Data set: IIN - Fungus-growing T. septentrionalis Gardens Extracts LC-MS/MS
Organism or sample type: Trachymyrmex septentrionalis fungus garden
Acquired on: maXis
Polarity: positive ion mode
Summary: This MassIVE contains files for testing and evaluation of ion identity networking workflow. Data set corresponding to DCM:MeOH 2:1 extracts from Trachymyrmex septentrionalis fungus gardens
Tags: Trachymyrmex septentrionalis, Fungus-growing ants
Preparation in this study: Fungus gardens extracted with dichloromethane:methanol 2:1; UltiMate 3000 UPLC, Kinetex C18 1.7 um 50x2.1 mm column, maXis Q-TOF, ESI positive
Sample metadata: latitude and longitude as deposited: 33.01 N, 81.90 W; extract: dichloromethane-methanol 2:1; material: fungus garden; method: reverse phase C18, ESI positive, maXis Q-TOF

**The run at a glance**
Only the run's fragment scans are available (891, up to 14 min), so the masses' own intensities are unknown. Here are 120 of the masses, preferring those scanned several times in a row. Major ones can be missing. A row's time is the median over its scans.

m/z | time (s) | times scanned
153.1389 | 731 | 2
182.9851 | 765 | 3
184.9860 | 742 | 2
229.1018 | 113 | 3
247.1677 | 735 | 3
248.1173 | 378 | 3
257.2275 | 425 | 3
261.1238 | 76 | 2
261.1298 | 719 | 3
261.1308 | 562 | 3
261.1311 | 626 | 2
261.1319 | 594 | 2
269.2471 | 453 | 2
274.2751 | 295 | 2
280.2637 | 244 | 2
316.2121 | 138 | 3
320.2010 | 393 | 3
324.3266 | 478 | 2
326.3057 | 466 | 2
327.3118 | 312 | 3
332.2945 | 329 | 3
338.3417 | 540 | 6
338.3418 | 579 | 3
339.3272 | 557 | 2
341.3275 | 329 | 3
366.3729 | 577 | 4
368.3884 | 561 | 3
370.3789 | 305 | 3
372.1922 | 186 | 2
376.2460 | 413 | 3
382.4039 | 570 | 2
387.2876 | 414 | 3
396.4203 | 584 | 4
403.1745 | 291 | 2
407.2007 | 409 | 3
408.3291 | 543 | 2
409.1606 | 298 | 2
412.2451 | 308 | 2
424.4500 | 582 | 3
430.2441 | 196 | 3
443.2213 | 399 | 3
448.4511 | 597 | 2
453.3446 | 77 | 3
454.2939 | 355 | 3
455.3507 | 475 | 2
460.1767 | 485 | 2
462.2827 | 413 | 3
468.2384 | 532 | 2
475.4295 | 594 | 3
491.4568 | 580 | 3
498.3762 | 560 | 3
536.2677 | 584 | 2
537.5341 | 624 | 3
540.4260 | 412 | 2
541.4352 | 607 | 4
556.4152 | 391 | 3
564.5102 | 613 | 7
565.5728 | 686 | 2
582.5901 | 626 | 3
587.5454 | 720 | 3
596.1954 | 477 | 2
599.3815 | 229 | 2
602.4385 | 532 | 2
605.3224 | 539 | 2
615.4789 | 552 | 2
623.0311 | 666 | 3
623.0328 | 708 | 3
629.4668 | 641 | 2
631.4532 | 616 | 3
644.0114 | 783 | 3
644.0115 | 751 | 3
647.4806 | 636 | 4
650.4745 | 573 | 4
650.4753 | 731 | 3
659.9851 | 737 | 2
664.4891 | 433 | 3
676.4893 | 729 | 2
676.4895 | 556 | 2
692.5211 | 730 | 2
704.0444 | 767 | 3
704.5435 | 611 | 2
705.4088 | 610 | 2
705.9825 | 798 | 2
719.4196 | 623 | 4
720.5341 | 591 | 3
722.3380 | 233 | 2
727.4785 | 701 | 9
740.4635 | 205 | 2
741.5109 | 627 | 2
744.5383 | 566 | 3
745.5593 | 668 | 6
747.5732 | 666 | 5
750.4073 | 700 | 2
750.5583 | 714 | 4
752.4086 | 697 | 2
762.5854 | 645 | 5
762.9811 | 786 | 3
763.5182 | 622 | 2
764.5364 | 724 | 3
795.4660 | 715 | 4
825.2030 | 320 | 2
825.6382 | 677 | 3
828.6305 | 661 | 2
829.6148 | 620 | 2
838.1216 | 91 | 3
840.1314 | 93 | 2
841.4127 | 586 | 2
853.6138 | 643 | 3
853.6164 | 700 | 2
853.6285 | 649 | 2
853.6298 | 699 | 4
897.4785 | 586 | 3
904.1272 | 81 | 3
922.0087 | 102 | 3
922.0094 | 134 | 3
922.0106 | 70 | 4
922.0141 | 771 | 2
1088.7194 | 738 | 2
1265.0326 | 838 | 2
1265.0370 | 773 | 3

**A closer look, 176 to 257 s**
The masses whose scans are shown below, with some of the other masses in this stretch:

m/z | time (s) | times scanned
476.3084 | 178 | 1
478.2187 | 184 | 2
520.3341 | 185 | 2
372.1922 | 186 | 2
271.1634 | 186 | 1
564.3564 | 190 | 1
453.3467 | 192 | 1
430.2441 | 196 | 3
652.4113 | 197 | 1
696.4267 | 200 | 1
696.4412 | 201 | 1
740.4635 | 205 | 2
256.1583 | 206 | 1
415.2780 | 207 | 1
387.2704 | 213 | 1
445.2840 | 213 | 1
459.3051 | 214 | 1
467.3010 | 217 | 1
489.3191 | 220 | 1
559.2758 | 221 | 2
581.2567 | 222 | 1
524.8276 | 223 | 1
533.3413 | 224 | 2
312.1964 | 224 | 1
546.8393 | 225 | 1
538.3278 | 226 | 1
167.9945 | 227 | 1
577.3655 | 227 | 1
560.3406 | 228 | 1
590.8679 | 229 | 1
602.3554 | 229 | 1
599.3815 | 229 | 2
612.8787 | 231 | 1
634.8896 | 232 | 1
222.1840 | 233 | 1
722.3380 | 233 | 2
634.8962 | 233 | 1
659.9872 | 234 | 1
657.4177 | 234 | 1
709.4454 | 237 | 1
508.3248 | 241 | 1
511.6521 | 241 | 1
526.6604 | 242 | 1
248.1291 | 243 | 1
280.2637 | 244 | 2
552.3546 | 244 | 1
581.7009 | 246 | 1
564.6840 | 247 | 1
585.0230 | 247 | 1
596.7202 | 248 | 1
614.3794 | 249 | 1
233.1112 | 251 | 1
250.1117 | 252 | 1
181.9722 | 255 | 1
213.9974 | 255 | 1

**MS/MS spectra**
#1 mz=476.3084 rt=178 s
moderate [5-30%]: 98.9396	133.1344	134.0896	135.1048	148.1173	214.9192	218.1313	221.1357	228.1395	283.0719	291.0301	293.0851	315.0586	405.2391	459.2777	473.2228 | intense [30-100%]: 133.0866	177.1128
[M+NH4]+ of C20H42O11, probably decaethylene glycol, OCCOCCOCCOCCOCCOCCOCCOCCOCCOCCO. Estimated probability 0.79.
Chance of each structure for C20H42O11 [M+NH4]+:
  decaethylene glycol, OCCOCCOCCOCCOCCOCCOCCOCCOCCOCCO (0.79)
  not listed (0.21)
Assigned peaks:
  133.0866 = C6H13O3+ (*CCOCCOCCO)
  177.1128 = C8H17O4+ (*CCOCCOCCOCCO)
  228.1395 = C15H18NO+
  459.2777 = C20H43O11+ loss of NH3

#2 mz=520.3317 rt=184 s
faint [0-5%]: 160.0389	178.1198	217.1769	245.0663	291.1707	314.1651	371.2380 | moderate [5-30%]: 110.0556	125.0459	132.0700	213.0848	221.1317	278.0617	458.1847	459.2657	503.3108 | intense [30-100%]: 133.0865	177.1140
Tentative composition C22H50NO12+. Estimated probability 0.75. Class: Organooxygen compounds.
Assigned peaks:
  133.0865 = C6H13O3+
  160.0389 = C9H6NO2+
  221.1317 = C17H17+
  245.0663 = C10H13O7+

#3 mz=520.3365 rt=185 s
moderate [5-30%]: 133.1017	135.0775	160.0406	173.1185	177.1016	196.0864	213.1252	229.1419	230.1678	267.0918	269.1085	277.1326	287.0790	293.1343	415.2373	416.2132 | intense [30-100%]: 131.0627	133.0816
Tentative composition C22H50NO12+. A better scan would help confirm this. Much of the strong signal is not assigned to this ion.

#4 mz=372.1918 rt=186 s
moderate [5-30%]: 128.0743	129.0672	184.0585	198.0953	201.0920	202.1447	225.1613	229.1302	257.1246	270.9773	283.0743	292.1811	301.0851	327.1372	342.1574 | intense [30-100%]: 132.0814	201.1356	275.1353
Tentative composition C20H26N3O4+. Estimated probability 0.57.
Assigned peaks:
  132.0814 = C9H10N+
  201.0920 = C13H13O2+ loss of C7H13N3O2
  202.1447 = C10H20NO3+ loss of C10H6N2O
  225.1613 = C12H21N2O2+ loss of C8H5NO2
  292.1811 = C19H22N3+ loss of CH4O4

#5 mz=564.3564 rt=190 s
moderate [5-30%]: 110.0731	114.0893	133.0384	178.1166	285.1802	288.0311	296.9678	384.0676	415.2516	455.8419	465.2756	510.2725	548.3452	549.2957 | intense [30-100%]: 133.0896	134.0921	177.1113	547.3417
Tentative composition C24H54NO13+. Much of the strong signal is not assigned to this ion.

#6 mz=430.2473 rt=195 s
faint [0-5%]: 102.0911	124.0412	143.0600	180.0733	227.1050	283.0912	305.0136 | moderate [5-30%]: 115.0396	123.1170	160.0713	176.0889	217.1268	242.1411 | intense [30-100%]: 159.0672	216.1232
[M+H]+ of C21H35NO8, probably COC(=O)CCC(=O)OCCN1C(C)(C)CC(OC(=O)CCC(=O)OC)CC1(C)C. Estimated probability 0.76.
Chance of each structure for C21H35NO8 [M+H]+:
  COC(=O)CCC(=O)OCCN1C(C)(C)CC(OC(=O)CCC(=O)OC)CC1(C)C (0.76)
  not listed (0.24)
Assigned peaks:
  102.0911 = C5H12NO+
  115.0396 = C5H7O3+ (*C(=O)CCC(=O)OC)
  123.1170 = C9H15+
  216.1232 = C10H18NO4+

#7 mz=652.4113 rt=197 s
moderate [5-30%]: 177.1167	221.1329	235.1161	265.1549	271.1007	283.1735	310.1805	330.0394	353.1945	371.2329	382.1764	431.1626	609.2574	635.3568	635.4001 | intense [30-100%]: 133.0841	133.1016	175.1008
Tentative composition C28H62NO15+. Much of the strong signal is not assigned to this ion.

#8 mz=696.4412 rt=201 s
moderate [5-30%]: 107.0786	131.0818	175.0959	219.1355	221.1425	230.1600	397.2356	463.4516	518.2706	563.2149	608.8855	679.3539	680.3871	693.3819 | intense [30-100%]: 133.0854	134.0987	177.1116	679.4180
Tentative composition C30H66NO16+. A better scan would help confirm this.

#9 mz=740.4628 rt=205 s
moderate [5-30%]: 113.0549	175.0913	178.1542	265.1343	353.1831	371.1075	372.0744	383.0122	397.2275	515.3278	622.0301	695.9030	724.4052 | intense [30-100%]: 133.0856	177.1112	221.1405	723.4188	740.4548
Tentative composition C32H70NO17+.

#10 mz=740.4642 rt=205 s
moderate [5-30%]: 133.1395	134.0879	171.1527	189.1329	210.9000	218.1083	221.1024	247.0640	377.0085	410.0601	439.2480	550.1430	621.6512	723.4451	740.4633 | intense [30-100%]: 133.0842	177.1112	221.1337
Tentative composition C32H70NO17+.

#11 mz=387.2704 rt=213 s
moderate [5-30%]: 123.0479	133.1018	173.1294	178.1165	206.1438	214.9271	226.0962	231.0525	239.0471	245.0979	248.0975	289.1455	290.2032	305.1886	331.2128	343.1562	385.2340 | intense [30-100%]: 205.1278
Composition C20H36N4NaO2+; not identified further. A better scan would help confirm this. Much of the strong signal is not assigned to this ion.

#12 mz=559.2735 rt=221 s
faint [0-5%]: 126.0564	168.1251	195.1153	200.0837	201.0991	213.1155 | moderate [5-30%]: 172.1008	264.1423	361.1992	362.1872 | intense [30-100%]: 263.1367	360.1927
Likely formula C28H38N4O8 ([M+H]+, ion C28H39N4O8+). Estimated probability 0.96.
Chance of each structure for C28H38N4O8 [M+H]+:
  CC(C)C(NC(=O)CCC(=O)O)C(=O)N1CCCC1C(=O)N1CCCC1C(=O)NC(Cc1ccccc1)C(=O)O (in silico) (0.14)
  not listed (0.86)
Assigned peaks:
  195.1153 = C15H15+

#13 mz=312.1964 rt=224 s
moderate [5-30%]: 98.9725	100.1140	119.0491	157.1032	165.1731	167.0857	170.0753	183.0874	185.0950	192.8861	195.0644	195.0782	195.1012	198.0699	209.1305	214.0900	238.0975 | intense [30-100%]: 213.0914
Tentative composition C20H26NO2+. Estimated probability 0.86.
Assigned peaks:
  119.0491 = C8H7O+ loss of C12H19NO
  167.0857 = C13H11+ loss of C7H15NO2
  185.0950 = C13H13O+ loss of C7H13NO
  213.0914 = C14H13O2+ loss of C6H13N

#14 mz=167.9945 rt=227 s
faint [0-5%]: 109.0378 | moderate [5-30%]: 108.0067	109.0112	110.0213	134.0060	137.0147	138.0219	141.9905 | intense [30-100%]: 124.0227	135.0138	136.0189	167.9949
Likely formula C7H5NS2 ([M+H]+, ion C7H6NS2+). A better scan would help confirm this. Estimated probability 0.92.
Chance of each structure for C7H5NS2 [M+H]+:
  2-Mercaptobenzothiazole, Sc1nc2ccccc2s1 (0.44)
  1,2,4-benzodithiazine, C1=Nc2ccccc2SS1 (0.03)
  not listed (0.53)
Assigned peaks:
  109.0112 = C6H5S+ loss of CHNS
  124.0227 = C6H6NS+ loss of CS
  134.0060 = C7H4NS+ loss of H2S
  167.9949 = C7H6NS2+ precursor

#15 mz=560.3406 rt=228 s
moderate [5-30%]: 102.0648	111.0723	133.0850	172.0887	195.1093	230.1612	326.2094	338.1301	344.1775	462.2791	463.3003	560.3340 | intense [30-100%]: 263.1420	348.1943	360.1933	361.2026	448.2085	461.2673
Fragments with one fitting formula: 102.0648 C3H8N3O+.

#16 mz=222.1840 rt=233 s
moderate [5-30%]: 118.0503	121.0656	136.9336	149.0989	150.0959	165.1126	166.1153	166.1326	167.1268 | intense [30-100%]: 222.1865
Tentative composition C14H24NO+. A better scan would help confirm this.

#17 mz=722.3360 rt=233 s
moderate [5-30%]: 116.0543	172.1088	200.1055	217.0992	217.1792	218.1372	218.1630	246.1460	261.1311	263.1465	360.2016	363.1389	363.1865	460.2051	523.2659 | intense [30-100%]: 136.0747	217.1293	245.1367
Ranked ion formulas (unconfirmed): C36H52NO14+, score 0.15.

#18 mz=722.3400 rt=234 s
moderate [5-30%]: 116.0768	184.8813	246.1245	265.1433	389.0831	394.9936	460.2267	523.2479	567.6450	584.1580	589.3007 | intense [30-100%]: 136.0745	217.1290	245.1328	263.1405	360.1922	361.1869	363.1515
Ranked ion formulas (unconfirmed): C33H58NO12P2+, score 0.15.

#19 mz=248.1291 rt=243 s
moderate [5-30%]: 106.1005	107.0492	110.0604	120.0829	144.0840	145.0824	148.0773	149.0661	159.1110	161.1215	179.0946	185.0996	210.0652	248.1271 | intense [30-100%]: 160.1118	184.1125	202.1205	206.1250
Tentative composition C14H18NO3+.

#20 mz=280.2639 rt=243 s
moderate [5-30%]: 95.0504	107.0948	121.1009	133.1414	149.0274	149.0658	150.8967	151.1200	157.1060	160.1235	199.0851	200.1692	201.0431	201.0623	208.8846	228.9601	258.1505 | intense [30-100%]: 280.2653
Tentative composition C18H34NO+. A better scan would help confirm this.

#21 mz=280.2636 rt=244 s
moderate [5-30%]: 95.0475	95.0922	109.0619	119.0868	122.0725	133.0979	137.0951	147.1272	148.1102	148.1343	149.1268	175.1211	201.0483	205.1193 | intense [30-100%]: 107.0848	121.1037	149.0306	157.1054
Not annotated.

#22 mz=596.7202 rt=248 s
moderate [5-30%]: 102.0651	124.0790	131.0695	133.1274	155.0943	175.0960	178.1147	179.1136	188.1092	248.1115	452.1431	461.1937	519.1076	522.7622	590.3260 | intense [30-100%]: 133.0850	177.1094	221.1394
Fragments with one fitting formula: 102.0651 C3H8N3O+.

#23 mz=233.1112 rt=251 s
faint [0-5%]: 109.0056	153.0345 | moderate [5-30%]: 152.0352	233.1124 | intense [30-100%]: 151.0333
[M+H]+ of C13H16N2S, probably N-Cyclohexyl-1,3-benzothiazol-2-amine, c1ccc2sc(NC3CCCCC3)nc2c1. Estimated probability 0.72. Class: Benzothiazoles. A better scan would help confirm this.
Chance of each structure for C13H16N2S [M+H]+:
  N-Cyclohexyl-1,3-benzothiazol-2-amine, c1ccc2sc(NC3CCCCC3)nc2c1 (0.72)
  not listed (0.28)
Assigned peaks:
  151.0333 = C7H7N2S+ (*Nc1nc2ccccc2s1)
  233.1124 = C13H17N2S+ precursor

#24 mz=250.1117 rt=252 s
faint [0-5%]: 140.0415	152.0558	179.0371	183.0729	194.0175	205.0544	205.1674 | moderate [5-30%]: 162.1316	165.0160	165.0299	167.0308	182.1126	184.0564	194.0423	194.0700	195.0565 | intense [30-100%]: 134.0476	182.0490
Likely formula C11H15N5S ([M+H]+, ion C11H16N5S+). Estimated probability 0.91. Class: Imidazopyrimidines. A better scan would help confirm this.
Chance of each structure for C11H15N5S [M+H]+:
  N-(3-methylbut-2-enyl)-2-methylsulfanyl-7H-purin-6-amine, CSc1nc(NCC=C(C)C)c2[nH]cnc2n1 (0.31)
  not listed (0.69)
Assigned peaks:
  179.0371 = C7H7N4S+ loss of C4H9N
  182.0490 = C6H8N5S+ loss of C5H8
  205.0544 = C9H9N4S+ loss of C2H7N

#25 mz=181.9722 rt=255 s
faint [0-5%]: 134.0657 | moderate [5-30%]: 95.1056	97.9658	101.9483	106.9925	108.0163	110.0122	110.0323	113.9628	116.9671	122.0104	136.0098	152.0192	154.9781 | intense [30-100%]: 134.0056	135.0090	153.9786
Composition C7H4NOS2+; not identified further. A better scan would help confirm this.

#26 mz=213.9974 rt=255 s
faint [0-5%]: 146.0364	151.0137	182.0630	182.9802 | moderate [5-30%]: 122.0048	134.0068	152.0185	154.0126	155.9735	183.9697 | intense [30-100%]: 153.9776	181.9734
[M+H]+ of C8H7NO2S2; best candidate, uncertain: methyl 1,3-benzothiazole-2-sulfinate, COS(=O)c1nc2ccccc2s1. Estimated probability 0.61.
Chance of each structure for C8H7NO2S2 [M+H]+:
  methyl 1,3-benzothiazole-2-sulfinate, COS(=O)c1nc2ccccc2s1 (0.61)
  COC(=O)c1ccsc1N=CC=S (0.04)
  not listed (0.35)
Assigned peaks:
  122.0048 = C6H4NS+ loss of C2H4O2S
  134.0068 = C7H4NS+ loss of CH4O2S
  153.9776 = C6H4NS2+ loss of C2H4O2
  181.9734 = C7H4NOS2+ loss of CH4O

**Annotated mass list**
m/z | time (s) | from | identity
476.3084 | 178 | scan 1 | likely decaethylene glycol, C20H42O11 [M+NH4]+, usually a lab contaminant
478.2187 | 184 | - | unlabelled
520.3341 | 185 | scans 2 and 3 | tentatively C22H50NO12+, in a PEG-type series, so probably a contaminant
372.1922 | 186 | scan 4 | tentatively C20H26N3O4+
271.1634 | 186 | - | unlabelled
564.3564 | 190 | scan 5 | tentatively C24H54NO13+ (the spectrum may be mixed), in a PEG-type series, so probably a contaminant
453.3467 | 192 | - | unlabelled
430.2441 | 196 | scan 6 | likely COC(=O)CCC(=O)OCCN1C(C)(C)CC(OC(=O)CCC(=O)OC)CC1(C)C, C21H35NO8 [M+H]+, usually a lab contaminant
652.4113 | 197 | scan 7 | tentatively C28H62NO15+ (the spectrum may be mixed)
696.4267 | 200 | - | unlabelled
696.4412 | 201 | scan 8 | tentatively C30H66NO16+
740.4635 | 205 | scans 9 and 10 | tentatively C32H70NO17+
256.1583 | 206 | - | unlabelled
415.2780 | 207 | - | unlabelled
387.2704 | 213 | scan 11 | probably C20H36N4NaO2+ (the spectrum may be mixed)
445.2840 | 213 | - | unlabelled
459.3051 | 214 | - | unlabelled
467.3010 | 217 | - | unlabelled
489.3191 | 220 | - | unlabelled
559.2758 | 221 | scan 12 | probably C28H38N4O8 [M+H]+
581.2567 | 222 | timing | probably [M+Na]+ of the molecule that gives 559.2758 (C28H38N4O8)
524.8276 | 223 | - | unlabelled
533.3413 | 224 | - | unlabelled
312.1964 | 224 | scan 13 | tentatively C20H26NO2+
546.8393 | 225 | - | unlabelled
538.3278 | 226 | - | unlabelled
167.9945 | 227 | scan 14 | probably C7H5NS2 [M+H]+
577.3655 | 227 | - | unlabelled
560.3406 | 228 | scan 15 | unlabelled
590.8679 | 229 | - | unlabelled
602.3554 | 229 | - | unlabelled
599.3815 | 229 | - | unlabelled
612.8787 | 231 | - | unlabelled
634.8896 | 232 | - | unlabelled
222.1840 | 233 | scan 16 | tentatively C14H24NO+
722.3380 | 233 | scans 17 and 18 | unlabelled
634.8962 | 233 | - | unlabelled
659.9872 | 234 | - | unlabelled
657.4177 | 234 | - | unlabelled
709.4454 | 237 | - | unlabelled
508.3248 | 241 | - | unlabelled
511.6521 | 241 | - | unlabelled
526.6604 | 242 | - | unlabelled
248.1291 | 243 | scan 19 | tentatively C14H18NO3+
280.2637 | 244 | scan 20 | tentatively C18H34NO+
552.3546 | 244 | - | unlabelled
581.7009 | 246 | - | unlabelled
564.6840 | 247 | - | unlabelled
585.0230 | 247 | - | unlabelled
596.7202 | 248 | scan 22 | unlabelled
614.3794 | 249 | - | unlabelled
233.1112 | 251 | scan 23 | likely N-Cyclohexyl-1,3-benzothiazol-2-amine, C13H16N2S [M+H]+, usually a lab contaminant
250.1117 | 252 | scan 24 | probably C11H15N5S [M+H]+
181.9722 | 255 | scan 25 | probably C7H4NOS2+
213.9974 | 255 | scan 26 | tentatively methyl 1,3-benzothiazole-2-sulfinate, C8H7NO2S2 [M+H]+, usually a lab contaminant

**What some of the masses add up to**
- At 221 s, 2 masses probably come from one molecule, C28H38N4O8: 559.2758 [M+H]+ and 581.2567 [M+Na]+.